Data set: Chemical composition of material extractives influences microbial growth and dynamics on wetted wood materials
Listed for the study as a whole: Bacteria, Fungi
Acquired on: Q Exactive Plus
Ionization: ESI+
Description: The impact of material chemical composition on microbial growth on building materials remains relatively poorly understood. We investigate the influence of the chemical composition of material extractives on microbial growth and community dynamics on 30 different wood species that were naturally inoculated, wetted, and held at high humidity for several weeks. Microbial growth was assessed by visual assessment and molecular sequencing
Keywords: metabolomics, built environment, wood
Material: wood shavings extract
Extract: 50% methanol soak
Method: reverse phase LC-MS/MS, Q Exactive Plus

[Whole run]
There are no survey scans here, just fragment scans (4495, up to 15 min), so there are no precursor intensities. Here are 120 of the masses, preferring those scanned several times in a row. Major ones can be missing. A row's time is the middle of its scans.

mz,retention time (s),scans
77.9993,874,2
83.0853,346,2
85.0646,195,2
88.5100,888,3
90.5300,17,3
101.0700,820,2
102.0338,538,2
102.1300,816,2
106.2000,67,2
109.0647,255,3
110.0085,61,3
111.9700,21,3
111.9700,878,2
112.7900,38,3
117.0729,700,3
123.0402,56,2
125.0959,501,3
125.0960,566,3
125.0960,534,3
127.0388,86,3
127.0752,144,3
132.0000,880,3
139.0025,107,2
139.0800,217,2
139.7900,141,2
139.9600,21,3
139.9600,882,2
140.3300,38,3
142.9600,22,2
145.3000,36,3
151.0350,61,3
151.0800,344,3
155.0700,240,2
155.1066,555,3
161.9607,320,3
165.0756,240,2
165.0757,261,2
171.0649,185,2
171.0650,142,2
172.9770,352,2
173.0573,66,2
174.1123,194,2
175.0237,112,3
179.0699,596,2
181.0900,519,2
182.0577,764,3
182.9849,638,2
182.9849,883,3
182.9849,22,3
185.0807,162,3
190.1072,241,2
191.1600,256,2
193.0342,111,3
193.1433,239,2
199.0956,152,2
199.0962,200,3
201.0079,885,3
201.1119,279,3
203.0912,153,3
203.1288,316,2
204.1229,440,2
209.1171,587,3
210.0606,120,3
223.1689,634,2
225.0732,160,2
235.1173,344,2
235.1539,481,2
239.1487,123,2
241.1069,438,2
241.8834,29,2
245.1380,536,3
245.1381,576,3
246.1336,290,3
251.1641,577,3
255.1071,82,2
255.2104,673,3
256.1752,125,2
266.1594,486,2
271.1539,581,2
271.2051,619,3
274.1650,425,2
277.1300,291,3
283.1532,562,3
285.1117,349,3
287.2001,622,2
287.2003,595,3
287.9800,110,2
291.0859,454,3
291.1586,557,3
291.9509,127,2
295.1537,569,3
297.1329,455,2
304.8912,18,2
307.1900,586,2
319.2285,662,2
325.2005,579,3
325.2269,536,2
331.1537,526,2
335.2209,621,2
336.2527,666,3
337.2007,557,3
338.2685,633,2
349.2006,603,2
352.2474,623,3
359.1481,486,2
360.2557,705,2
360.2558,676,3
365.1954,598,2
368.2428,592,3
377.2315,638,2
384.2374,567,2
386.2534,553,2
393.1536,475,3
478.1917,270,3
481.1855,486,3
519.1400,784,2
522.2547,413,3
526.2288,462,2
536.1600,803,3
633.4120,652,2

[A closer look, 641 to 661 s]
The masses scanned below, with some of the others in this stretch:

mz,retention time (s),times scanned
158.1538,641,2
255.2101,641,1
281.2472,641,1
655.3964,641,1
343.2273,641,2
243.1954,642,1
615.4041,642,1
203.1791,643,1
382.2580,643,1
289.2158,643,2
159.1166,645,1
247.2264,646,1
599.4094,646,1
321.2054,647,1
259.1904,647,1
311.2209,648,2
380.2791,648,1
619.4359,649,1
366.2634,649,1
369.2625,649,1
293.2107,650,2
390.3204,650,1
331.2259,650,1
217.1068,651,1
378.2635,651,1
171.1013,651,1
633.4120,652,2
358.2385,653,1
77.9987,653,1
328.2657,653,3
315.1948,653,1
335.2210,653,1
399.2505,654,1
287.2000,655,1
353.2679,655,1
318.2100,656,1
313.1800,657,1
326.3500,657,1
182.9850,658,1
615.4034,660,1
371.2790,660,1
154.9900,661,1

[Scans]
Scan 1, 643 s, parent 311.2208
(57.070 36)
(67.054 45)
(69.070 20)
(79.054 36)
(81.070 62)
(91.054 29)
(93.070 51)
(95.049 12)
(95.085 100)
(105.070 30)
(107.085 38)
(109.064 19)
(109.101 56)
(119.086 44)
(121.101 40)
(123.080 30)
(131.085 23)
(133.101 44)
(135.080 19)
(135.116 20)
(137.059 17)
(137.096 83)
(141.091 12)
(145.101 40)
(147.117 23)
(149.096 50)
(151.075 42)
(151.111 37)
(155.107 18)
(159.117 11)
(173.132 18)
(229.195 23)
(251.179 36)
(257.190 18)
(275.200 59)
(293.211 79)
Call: The ion is C18H31O4+. (p = 1.00).
Annotated peaks:
  57.070 = C4H9+
  67.054 = C5H7+
  69.070 = C5H9+
  79.054 = C6H7+
  81.070 = C6H9+
  91.054 = C7H7+
  93.070 = C7H9+
  95.049 = C6H7O+
  95.085 = C7H11+
  105.070 = C8H9+
  107.085 = C8H11+
  109.064 = C7H9O+
  109.101 = C8H13+
  119.086 = C9H11+
  121.101 = C9H13+
  123.080 = C8H11O+
  131.085 = C10H11+
  133.101 = C10H13+
  135.080 = C9H11O+
  135.116 = C10H15+
  137.059 = C8H9O2+
  137.096 = C9H13O+
  141.091 = C8H13O2+
  145.101 = C11H13+
  147.117 = C11H15+
  149.096 = C10H13O+
  151.075 = C9H11O2+
  151.111 = C10H15O+
  155.107 = C9H15O2+
  159.117 = C12H15+
  229.195 = C17H25+
  257.190 = C18H25O+
  275.200 = C18H27O2+
  293.211 = C18H29O3+

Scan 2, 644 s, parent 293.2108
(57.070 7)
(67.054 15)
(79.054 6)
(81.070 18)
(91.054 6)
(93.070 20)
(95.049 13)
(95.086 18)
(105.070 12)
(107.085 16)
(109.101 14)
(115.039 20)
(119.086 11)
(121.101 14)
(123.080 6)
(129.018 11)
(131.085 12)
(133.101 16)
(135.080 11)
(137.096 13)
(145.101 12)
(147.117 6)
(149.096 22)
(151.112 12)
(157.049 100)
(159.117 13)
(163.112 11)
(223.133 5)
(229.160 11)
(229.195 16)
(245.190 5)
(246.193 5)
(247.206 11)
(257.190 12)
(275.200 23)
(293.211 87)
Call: The ion is C18H29O3+. This scan alone may not settle the call. (p = 0.97).
Annotated peaks:
  57.070 = C4H9+
  67.054 = C5H7+
  79.054 = C6H7+
  81.070 = C6H9+
  91.054 = C7H7+
  93.070 = C7H9+
  95.049 = C6H7O+
  95.086 = C7H11+
  105.070 = C8H9+
  107.085 = C8H11+
  109.101 = C8H13+
  115.039 = C5H7O3+
  119.086 = C9H11+
  121.101 = C9H13+
  123.080 = C8H11O+
  131.085 = C10H11+
  133.101 = C10H13+
  135.080 = C9H11O+
  137.096 = C9H13O+
  145.101 = C11H13+
  147.117 = C11H15+
  149.096 = C10H13O+
  151.112 = C10H15O+
  159.117 = C12H15+
  163.112 = C11H15O+
  223.133 = C13H19O3+
  229.195 = C17H25+
  245.190 = C17H25O+
  247.206 = C17H27O+
  257.190 = C18H25O+
  275.200 = C18H27O2+
  293.211 = precursor

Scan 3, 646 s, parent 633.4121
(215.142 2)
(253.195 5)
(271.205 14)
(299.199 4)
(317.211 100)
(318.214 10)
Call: Best ion formula, uncertain: C40H57O6+. (p = 0.57).
Annotated peaks:
  253.195 = C19H25+
  271.205 = C19H27O+
  317.211 = C20H29O3+

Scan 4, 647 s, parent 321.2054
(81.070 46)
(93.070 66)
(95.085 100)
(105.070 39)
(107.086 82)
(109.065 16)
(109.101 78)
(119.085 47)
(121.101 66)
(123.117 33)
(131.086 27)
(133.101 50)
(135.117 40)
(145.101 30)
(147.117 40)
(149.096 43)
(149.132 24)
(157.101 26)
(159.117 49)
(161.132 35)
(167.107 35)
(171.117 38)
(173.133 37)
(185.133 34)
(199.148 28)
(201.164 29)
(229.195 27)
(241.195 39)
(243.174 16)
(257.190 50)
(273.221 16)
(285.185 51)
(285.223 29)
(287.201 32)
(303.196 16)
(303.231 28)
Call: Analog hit: a known compound | C=C1CCC2C(C)(C(=O)O)CCCC2(C)C1CCC(=CCO)CO | [M+H-H2O]+ | delta +1.9793 | +O -CH2. Ion formula C19H29O4+. The formula is firmer than the structure.
Annotated peaks:
  81.070 = C6H9+
  93.070 = C7H9+
  95.085 = C7H11+
  105.070 = C8H9+
  107.086 = C8H11+
  109.065 = C7H9O+
  109.101 = C8H13+
  119.085 = C9H11+
  121.101 = C9H13+
  123.117 = C9H15+
  131.086 = C10H11+
  133.101 = C10H13+
  135.117 = C10H15+
  145.101 = C11H13+
  147.117 = C11H15+
  149.096 = C10H13O+
  149.132 = C11H17+
  157.101 = C12H13+
  159.117 = C12H15+
  161.132 = C12H17+
  167.107 = C10H15O2+
  171.117 = C13H15+
  173.133 = C13H17+
  185.133 = C14H17+
  199.148 = C15H19+
  229.195 = C17H25+
  257.190 = C18H25O+
  285.185 = C19H25O2+
  303.196 = C19H27O3+

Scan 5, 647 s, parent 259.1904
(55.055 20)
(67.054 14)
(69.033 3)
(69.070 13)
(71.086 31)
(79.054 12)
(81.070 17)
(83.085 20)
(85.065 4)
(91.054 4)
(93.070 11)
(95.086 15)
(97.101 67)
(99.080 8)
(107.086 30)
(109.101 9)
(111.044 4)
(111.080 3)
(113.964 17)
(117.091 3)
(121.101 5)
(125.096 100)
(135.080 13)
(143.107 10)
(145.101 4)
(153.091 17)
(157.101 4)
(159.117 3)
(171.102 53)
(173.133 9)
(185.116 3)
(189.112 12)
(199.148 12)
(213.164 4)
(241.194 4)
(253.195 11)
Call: C14H27O4+; most likely C14H26O4 as [M+H]+. No structure assigned. (p = 0.93). Class: Fatty Acyls.
Structure candidates for C14H26O4 [M+H]+, most likely first:
  9-(3-methylbutoxy)-9-oxononanoic acid, CC(C)CCOC(=O)CCCCCCCC(=O)O: 0.34
  9-oxo-9-pentoxynonanoic acid, CCCCCOC(=O)CCCCCCCC(=O)O: 0.14
  8-hexanoyloxyoctanoic acid, CCCCCC(=O)OCCCCCCCC(=O)O (in silico): 0.04
  something else: 0.48
Annotated peaks:
  55.055 = C4H7+
  67.054 = C5H7+
  69.070 = C5H9+
  71.086 = C5H11+
  79.054 = C6H7+
  81.070 = C6H9+
  83.085 = C6H11+
  93.070 = C7H9+
  95.086 = C7H11+
  97.101 = C7H13+
  99.080 = C6H11O+
  107.086 = C8H11+
  109.101 = C8H13+
  111.044 = C6H7O2+
  121.101 = C9H13+
  125.096 = C8H13O+
  135.080 = C9H11O+
  143.107 = C8H15O2+
  145.101 = C11H13+
  157.101 = C12H13+
  171.102 = C9H15O3+
  173.133 = C13H17+
  189.112 = C9H17O4+

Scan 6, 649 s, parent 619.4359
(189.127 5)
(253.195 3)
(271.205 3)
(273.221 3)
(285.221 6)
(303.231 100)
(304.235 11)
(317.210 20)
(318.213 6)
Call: Best ion formula, uncertain: C40H59O5+. (p = 0.81).
Annotated peaks:
  189.127 = C13H17O+
  285.221 = C20H29O+
  303.231 = C20H31O2+
  317.210 = C20H29O3+

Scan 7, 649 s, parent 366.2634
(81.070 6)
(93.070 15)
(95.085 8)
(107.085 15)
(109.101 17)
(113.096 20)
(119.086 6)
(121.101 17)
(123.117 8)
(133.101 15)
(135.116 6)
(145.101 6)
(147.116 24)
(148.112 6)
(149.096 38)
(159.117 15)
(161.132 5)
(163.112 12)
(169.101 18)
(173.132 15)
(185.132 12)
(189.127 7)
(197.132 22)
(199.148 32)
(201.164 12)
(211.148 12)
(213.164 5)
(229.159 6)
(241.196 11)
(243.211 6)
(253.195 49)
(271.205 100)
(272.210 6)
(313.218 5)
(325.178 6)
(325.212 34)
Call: The ion is C21H36NO4+. (p = 0.98).
Annotated peaks:
  81.070 = C6H9+
  93.070 = C7H9+
  95.085 = C7H11+
  107.085 = C8H11+
  109.101 = C8H13+
  113.096 = C7H13O+
  119.086 = C9H11+
  121.101 = C9H13+
  123.117 = C9H15+
  133.101 = C10H13+
  135.116 = C10H15+
  145.101 = C11H13+
  147.116 = C11H15+
  149.096 = C10H13O+
  159.117 = C12H15+
  161.132 = C12H17+
  163.112 = C11H15O+
  169.101 = C13H13+
  173.132 = C13H17+
  185.132 = C14H17+
  189.127 = C13H17O+
  197.132 = C15H17+
  199.148 = C15H19+
  201.164 = C15H21+
  241.196 = C18H25+
  243.211 = C18H27+
  253.195 = C19H25+
  271.205 = C19H27O+

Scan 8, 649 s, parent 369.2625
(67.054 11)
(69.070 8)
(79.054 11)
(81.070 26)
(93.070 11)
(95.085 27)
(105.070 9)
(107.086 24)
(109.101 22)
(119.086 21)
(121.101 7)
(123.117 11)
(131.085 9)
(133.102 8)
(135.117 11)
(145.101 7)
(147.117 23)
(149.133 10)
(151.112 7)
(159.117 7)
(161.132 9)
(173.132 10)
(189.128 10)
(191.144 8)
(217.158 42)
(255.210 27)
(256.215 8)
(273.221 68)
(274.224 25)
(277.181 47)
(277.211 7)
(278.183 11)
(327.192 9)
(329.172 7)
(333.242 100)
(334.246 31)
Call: C21H37O5+; most likely C21H36O5 as [M+H]+. No structure assigned. (p = 0.75).
Annotated peaks:
  67.054 = C5H7+
  69.070 = C5H9+
  79.054 = C6H7+
  81.070 = C6H9+
  93.070 = C7H9+
  95.085 = C7H11+
  105.070 = C8H9+
  107.086 = C8H11+
  109.101 = C8H13+
  119.086 = C9H11+
  121.101 = C9H13+
  123.117 = C9H15+
  131.085 = C10H11+
  133.102 = C10H13+
  135.117 = C10H15+
  145.101 = C11H13+
  147.117 = C11H15+
  149.133 = C11H17+
  151.112 = C10H15O+
  159.117 = C12H15+
  161.132 = C12H17+
  173.132 = C13H17+
  189.128 = C13H17O+
  255.210 = C19H27+
  273.221 = C19H29O+
  333.242 = C21H33O3+

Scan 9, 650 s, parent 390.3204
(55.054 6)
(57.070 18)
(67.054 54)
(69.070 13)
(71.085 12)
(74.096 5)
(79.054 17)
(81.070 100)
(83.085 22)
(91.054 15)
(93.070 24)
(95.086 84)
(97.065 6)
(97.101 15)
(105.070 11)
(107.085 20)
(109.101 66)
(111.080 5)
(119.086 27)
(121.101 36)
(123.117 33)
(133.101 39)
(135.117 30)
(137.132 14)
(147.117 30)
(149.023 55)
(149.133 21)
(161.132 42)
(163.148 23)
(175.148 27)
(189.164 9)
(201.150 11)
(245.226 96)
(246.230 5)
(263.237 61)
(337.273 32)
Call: Likely the lipid MG 18:1;O (C21H40O5, [M+NH4]+). (p = 0.75).
Annotated peaks:
  55.054 = C4H7+
  57.070 = C4H9+
  67.054 = C5H7+
  69.070 = C5H9+
  71.085 = C5H11+
  79.054 = C6H7+
  81.070 = C6H9+
  83.085 = C6H11+
  91.054 = C7H7+
  93.070 = C7H9+
  95.086 = C7H11+
  97.065 = C6H9O+
  97.101 = C7H13+
  105.070 = C8H9+
  107.085 = C8H11+
  109.101 = C8H13+
  111.080 = C7H11O+
  119.086 = C9H11+
  121.101 = C9H13+
  123.117 = C9H15+
  133.101 = C10H13+
  135.117 = C10H15+
  137.132 = C10H17+
  147.117 = C11H15+
  149.133 = C11H17+
  161.132 = C12H17+
  163.148 = C12H19+
  175.148 = C13H19+
  189.164 = C14H21+
  245.226 = C18H29+
  263.237 = C18H31O+
  337.273 = C21H37O3+

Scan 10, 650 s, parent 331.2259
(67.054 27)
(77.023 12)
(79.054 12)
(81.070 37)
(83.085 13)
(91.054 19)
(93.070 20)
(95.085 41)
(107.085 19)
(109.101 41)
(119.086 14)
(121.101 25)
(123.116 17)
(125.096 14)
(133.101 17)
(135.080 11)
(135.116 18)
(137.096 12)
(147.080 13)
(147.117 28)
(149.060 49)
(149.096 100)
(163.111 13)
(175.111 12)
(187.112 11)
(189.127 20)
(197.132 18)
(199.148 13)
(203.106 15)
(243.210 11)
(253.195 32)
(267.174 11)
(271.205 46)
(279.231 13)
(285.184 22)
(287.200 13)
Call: C21H31O3+; most likely C21H30O3 as [M+H]+. No structure assigned. (p = 0.84).
Structure candidates for C21H30O3 [M+H]+, most likely first:
  Totarol-19-Carboxylic Acid, Methyl Ester, COC(=O)C1(C)CCCC2(C)c3ccc(O)c(C(C)C)c3CCC12: 0.07
  C=C1CC23CCC4C(C)(C(=O)OC)CCCC4(C)C2CC1C(=O)C3: 0.07
  something else: 0.86
Annotated peaks:
  67.054 = C5H7+
  77.023 = C2H5O3+
  79.054 = C6H7+
  81.070 = C6H9+
  83.085 = C6H11+
  91.054 = C7H7+
  93.070 = C7H9+
  95.085 = C7H11+
  107.085 = C8H11+
  109.101 = C8H13+
  119.086 = C9H11+
  121.101 = C9H13+
  123.116 = C9H15+
  125.096 = C8H13O+
  133.101 = C10H13+
  135.080 = C9H11O+
  135.116 = C10H15+
  137.096 = C9H13O+
  147.080 = C10H11O+
  147.117 = C11H15+
  149.060 = C9H9O2+
  149.096 = C10H13O+
  163.111 = C11H15O+
  175.111 = C12H15O+
  187.112 = C13H15O+
  189.127 = C13H17O+
  197.132 = C15H17+
  199.148 = C15H19+
  203.106 = C13H15O2+
  243.210 = C18H27+
  253.195 = C19H25+
  267.174 = C19H23O+
  271.205 = C19H27O+
  285.184 = C19H25O2+
  287.200 = C19H27O2+

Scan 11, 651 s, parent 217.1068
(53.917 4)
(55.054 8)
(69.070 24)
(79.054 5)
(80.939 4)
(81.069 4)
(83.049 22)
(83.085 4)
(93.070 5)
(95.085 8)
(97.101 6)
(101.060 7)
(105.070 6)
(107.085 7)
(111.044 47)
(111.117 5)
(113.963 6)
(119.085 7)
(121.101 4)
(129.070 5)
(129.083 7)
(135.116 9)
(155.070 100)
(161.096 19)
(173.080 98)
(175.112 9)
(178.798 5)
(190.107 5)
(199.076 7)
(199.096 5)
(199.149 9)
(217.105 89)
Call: The ion is C10H17O5+. (p = 0.93).
Annotated peaks:
  55.054 = C4H7+
  69.070 = C5H9+
  79.054 = C6H7+
  83.049 = C5H7O+
  83.085 = C6H11+
  93.070 = C7H9+
  95.085 = C7H11+
  97.101 = C7H13+
  101.060 = C5H9O2+
  105.070 = C8H9+
  107.085 = C8H11+
  111.044 = C6H7O2+
  111.117 = C8H15+
  119.085 = C9H11+
  121.101 = C9H13+
  155.070 = C8H11O3+
  173.080 = C8H13O4+
  199.096 = C10H15O4+
  217.105 = precursor

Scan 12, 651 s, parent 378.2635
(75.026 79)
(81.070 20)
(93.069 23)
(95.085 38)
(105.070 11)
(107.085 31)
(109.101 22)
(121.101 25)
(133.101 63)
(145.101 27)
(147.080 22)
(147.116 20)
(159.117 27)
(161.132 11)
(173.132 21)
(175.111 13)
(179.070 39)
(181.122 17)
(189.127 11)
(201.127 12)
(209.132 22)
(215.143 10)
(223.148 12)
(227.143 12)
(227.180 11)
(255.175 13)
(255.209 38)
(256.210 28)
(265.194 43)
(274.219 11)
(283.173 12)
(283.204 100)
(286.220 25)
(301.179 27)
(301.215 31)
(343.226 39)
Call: C22H36NO4+; most likely C22H32O4 as [M+NH4]+. No structure assigned. (p = 0.99).
Structure candidates for C22H32O4 [M+NH4]+, most likely first:
  C=C1C(=O)C23CCC4C(C)(COC(C)=O)CCCC4(C)C2CCC1(O)C3: 0.15
  something else: 0.85
Annotated peaks:
  81.070 = C6H9+
  93.069 = C7H9+
  95.085 = C7H11+
  105.070 = C8H9+
  107.085 = C8H11+
  109.101 = C8H13+
  121.101 = C9H13+
  133.101 = C10H13+
  145.101 = C11H13+
  147.080 = C10H11O+
  147.116 = C11H15+
  159.117 = C12H15+
  161.132 = C12H17+
  173.132 = C13H17+
  175.111 = C12H15O+
  179.070 = C10H11O3+
  181.122 = C11H17O2+
  189.127 = C13H17O+
  201.127 = C14H17O+
  215.143 = C15H19O+
  227.180 = C17H23+
  255.209 = C19H27+
  265.194 = C20H25+
  283.204 = C20H27O+
  301.179 = C19H25O3+
  301.215 = C20H29O2+
  343.226 = C22H31O3+

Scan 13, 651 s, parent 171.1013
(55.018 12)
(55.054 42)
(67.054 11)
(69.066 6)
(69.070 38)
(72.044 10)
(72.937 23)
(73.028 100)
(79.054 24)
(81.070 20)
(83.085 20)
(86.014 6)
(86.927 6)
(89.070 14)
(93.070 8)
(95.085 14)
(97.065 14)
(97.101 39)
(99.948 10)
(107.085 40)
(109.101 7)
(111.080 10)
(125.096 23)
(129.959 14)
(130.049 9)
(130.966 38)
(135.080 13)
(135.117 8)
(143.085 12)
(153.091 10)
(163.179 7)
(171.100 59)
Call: Neutral losses: 2 H2O to 135.080, CH2O2 to 125.096, CH2O2 + H2O to 107.085, C2H2O3 to 97.101. Low-mass fragments fit 125.096 C8H13O+, 111.080 C7H11O+, 109.101 C8H13+, 107.085 C8H11+, 97.101 C7H13+, 97.065 C6H9O+, 95.085 C7H11+, 93.070 C7H9+, 83.085 C6H11+, 81.070 C6H9+, 79.054 C6H7+, 73.028 C3H5O2+, 69.070 C5H9+, 67.054 C5H7+, 55.054 C4H7+, 55.018 C3H3O+.

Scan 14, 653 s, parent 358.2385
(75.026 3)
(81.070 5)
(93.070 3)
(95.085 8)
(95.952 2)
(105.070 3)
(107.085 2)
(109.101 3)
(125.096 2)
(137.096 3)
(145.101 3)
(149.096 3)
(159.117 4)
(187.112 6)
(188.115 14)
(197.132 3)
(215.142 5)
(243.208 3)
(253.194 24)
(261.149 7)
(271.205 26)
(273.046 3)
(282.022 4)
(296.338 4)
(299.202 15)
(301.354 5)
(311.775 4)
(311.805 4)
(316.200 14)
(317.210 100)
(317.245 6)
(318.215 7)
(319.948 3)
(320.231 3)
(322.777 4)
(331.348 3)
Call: Low-mass fragments fit 95.085 C7H11+, 81.070 C6H9+. Candidate ion formulas, none certain: C22H32NO3+ 0.31.

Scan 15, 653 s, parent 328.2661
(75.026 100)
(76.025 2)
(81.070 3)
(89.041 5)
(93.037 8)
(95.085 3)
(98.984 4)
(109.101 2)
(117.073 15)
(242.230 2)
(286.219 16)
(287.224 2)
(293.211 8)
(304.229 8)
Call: Neutral losses: C3H6 to 286.219. Candidate ion formulas, none certain: C19H38NOS+ 0.28.

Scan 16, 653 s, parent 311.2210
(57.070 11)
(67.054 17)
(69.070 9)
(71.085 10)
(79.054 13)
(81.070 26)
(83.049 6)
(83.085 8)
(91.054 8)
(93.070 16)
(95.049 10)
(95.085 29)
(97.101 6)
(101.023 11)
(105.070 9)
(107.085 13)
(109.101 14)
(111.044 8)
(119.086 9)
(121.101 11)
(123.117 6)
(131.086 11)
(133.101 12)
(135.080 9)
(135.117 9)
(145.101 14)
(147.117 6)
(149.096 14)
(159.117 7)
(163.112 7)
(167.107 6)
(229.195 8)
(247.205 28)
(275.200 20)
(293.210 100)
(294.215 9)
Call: The ion is C18H31O4+. (p = 1.00).
Annotated peaks:
  57.070 = C4H9+
  67.054 = C5H7+
  69.070 = C5H9+
  71.085 = C5H11+
  79.054 = C6H7+
  81.070 = C6H9+
  83.049 = C5H7O+
  83.085 = C6H11+
  91.054 = C7H7+
  93.070 = C7H9+
  95.049 = C6H7O+
  95.085 = C7H11+
  97.101 = C7H13+
  101.023 = C4H5O3+
  105.070 = C8H9+
  107.085 = C8H11+
  109.101 = C8H13+
  111.044 = C6H7O2+
  119.086 = C9H11+
  121.101 = C9H13+
  123.117 = C9H15+
  131.086 = C10H11+
  133.101 = C10H13+
  135.080 = C9H11O+
  135.117 = C10H15+
  145.101 = C11H13+
  147.117 = C11H15+
  149.096 = C10H13O+
  159.117 = C12H15+
  163.112 = C11H15O+
  167.107 = C10H15O2+
  229.195 = C17H25+
  247.205 = C17H27O+
  275.200 = C18H27O2+
  293.210 = C18H29O3+

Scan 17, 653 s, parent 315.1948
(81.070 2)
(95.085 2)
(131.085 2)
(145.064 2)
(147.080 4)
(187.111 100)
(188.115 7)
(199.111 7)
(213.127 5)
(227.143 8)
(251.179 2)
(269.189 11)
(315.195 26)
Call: Level 2: 1,4a-dimethyl-9-oxo-7-propan-2-yl-3,4,10,10a-tetrahydro-2H-phenanthrene-1-carboxylic acid | C20H26O3 | [M+H]+ | CC(C)c1ccc2c(c1)C(=O)CC1C(C)(C(=O)O)CCCC21C Stereochemistry is not determined. (Prenol lipids).
Annotated peaks:
  131.085 = C10H11+
  145.064 = C10H9O+
  147.080 = C10H11O+
  187.111 = C13H15O+
  199.111 = C14H15O+
  213.127 = C15H17O+
  227.143 = C16H19O+
  251.179 = C19H23+
  269.189 = C19H25O+
  315.195 = precursor

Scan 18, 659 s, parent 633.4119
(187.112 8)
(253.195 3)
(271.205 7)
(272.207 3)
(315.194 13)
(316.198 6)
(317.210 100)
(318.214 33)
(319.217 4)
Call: Best ion formula, uncertain: C40H57O6+. (p = 0.57).
Annotated peaks:
  187.112 = C13H15O+
  271.205 = C19H27O+
  315.194 = C20H27O3+
  317.210 = C20H29O3+

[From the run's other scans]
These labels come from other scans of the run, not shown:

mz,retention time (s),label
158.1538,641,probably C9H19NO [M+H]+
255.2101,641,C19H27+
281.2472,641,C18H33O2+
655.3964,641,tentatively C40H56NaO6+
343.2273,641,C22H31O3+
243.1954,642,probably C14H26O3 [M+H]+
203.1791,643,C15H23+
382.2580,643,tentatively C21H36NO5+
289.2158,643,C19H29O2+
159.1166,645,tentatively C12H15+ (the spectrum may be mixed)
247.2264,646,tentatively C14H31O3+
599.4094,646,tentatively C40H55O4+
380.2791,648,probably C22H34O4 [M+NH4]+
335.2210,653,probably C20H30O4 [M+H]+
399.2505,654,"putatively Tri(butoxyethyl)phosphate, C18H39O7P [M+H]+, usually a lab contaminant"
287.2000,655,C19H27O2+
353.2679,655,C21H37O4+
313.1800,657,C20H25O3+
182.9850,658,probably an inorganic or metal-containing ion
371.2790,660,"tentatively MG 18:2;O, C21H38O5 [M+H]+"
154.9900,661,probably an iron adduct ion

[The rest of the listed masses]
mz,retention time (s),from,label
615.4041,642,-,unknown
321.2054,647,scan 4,C19H29O4+
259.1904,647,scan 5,probably C14H26O4 [M+H]+
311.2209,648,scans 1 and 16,C18H31O4+
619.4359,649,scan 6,tentatively C40H59O5+
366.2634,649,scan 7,C21H36NO4+
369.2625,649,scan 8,probably C21H36O5 [M+H]+
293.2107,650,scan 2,probably C18H29O3+
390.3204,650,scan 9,"likely MG 18:1;O, C21H40O5 [M+NH4]+"
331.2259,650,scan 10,probably C21H30O3 [M+H]+
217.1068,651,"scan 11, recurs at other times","C10H17O5+ (perhaps background, or a peak's tail)"
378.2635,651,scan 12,probably C22H32O4 [M+NH4]+
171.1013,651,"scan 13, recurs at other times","unknown (perhaps background, or a peak's tail)"
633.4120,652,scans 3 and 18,tentatively C40H57O6+
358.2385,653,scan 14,unknown
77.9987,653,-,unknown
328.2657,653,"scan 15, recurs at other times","unknown (perhaps background, or a peak's tail)"
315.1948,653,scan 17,"putatively 1,4a-dimethyl-9-oxo-7-propan-2-yl-3,4,10,10a-tetrahydro-2H-phenanthrene-1-carboxylic acid, C20H26O3 [M+H]+"
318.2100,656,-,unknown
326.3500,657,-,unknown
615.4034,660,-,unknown